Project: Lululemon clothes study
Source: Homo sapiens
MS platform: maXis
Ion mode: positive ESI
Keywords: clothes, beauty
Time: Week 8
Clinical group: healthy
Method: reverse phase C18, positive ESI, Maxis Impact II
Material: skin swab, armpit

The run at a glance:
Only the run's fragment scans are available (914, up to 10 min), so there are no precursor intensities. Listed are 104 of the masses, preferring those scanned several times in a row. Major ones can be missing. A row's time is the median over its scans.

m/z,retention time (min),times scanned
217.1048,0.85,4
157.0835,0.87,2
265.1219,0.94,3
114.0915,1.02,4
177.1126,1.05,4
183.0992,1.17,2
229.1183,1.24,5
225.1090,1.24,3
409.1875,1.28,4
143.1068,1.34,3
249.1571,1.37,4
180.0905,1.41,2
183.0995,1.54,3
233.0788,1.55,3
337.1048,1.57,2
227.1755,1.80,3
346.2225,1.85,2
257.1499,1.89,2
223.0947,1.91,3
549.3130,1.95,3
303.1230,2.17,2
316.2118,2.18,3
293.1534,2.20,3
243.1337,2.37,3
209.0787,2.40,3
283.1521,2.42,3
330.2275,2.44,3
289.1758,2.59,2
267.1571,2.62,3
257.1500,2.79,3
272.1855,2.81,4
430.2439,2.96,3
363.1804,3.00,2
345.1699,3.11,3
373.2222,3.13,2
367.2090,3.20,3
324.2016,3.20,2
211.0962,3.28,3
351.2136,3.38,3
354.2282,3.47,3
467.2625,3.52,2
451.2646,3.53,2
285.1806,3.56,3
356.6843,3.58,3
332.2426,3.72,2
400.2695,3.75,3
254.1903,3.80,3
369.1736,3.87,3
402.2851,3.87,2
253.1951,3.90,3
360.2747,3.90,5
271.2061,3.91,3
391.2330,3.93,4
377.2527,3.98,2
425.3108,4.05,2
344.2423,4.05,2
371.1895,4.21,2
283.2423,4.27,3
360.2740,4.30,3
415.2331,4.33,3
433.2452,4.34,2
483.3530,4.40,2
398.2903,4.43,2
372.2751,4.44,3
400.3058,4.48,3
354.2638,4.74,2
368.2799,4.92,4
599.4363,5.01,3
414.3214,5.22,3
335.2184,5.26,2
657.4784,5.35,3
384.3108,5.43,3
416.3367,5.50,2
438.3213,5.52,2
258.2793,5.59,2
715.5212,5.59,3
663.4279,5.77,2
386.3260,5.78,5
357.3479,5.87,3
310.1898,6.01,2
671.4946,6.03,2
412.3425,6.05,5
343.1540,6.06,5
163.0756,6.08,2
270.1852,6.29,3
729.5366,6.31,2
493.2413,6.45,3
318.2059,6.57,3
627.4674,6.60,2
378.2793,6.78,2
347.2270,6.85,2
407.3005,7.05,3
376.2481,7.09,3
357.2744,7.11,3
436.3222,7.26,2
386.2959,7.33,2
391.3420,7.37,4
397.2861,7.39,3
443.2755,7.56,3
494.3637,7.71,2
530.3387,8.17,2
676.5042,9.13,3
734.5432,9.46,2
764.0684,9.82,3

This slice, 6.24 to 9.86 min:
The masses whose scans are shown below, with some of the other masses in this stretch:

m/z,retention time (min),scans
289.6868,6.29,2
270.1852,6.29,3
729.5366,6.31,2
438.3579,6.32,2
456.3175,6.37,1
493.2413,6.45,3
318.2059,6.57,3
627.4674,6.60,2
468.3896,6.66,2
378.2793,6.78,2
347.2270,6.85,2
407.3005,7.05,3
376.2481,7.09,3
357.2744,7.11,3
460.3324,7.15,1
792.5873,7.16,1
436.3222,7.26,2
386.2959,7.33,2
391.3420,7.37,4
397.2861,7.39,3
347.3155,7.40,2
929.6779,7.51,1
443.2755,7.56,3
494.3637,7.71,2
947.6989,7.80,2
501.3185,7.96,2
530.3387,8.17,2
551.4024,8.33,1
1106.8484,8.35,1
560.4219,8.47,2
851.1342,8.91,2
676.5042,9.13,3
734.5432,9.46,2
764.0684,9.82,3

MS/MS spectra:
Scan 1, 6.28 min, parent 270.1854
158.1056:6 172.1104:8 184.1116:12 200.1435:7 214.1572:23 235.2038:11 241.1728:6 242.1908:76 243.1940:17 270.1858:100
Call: Mass differences fit CO to 242.1908. Tentative composition C18H24NO+. This scan alone may not settle the call.

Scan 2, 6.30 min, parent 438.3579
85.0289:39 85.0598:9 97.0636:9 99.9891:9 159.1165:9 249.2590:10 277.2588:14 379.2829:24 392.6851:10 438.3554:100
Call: Mass differences fit C3H9N to 379.2829. Tentative composition C26H48NO4+.

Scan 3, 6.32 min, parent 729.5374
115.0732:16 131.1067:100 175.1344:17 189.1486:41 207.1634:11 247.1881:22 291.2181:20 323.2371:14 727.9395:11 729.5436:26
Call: C37H77O13+; most likely C37H76O13 as [M+H]+. No structure assigned. Likely class: Organooxygen compounds. This scan alone may not settle the call.
Ranked candidates for C37H76O13 [M+H]+: 0.17 COC(C)COC(C)COC(C)COC(C)COC(C)COC(C)COC(C)COC(C)COC(C)COC(C)COC(C)COC(C)CO | 0.05 COC(C)COC(C)COC(C)COC(C)COC(C)COC(C)COC(C)COC(C)COC(C)COC(C)COC(C)COOC(C)C | 0.03 COCC(C)OCC(C)OCC(C)OCC(C)OCC(C)OCC(C)OCC(C)OCC(C)OCC(C)OCC(C)OCC(C)OCC(C)O (in silico) | 0.75 other

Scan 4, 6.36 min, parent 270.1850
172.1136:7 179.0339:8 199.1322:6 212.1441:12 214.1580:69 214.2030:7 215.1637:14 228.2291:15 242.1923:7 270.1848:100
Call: Mass differences fit CO to 242.1923. Tentative composition C18H24NO+.

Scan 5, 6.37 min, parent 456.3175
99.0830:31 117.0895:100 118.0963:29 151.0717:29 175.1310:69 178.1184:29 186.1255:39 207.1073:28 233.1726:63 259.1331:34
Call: By mass alone: 118.0963 C4H12N3O+. Formula: undetermined. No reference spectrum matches.

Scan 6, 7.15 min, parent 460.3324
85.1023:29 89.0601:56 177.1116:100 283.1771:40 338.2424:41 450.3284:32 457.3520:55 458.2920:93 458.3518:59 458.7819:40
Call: By mass alone: 89.0601 C4H9O2+, 85.1023 C6H13+. Formula: undetermined. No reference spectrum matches.

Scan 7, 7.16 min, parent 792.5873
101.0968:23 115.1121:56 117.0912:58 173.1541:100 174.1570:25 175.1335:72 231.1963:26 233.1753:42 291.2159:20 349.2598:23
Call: Formula: undetermined. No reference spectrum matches.

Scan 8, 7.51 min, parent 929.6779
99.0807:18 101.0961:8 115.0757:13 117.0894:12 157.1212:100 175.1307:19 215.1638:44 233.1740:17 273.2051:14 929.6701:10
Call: Tentative composition C48H97O16+.

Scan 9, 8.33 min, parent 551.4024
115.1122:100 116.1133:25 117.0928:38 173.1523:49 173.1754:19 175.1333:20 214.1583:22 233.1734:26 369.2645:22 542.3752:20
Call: By mass alone: 173.1754 C8H21N4+, 117.0928 C6H13O2+. Formula: undetermined. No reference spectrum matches.

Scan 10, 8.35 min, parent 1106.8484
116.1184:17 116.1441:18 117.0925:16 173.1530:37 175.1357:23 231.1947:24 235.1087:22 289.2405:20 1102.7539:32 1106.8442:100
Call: By mass alone: 116.1441 C7H18N+, 116.1184 C5H14N3+. Formula: undetermined. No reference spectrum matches.

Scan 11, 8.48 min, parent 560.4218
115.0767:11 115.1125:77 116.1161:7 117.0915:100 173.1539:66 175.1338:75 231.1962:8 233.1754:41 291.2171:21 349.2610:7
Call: Formula candidates: C30H58NO8+ 0.10. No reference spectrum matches.

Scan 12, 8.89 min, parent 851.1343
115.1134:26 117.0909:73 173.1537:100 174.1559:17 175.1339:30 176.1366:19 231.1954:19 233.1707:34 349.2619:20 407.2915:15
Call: By mass alone: 115.1134 C7H15O+. Formula: undetermined. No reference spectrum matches.

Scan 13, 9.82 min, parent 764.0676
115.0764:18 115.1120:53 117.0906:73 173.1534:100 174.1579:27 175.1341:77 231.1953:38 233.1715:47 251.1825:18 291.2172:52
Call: Formula: undetermined. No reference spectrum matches.

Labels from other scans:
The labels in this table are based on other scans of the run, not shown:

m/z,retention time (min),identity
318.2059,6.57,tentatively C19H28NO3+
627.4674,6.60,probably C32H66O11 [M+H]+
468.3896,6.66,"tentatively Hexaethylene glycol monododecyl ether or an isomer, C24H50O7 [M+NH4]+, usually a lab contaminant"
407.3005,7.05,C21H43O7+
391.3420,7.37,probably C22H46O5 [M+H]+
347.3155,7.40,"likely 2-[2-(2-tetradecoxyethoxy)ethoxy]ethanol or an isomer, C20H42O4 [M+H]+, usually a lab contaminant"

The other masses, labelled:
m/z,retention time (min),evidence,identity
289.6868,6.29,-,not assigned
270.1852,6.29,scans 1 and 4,tentatively C18H24NO+
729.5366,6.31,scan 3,probably C37H76O13 [M+H]+
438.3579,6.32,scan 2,tentatively C26H48NO4+
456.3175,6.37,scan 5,not assigned
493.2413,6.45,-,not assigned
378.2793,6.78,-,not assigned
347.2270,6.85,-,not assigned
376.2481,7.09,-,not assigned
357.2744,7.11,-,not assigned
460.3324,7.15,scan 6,not assigned
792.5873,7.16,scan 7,not assigned
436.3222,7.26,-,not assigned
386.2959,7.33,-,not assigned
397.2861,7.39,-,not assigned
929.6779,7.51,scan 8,tentatively C48H97O16+
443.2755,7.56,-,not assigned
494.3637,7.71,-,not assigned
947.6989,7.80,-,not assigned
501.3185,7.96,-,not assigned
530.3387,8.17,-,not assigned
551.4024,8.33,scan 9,not assigned
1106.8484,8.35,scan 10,not assigned
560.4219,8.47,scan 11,not assigned
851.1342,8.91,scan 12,not assigned
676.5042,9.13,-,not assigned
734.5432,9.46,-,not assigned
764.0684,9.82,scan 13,not assigned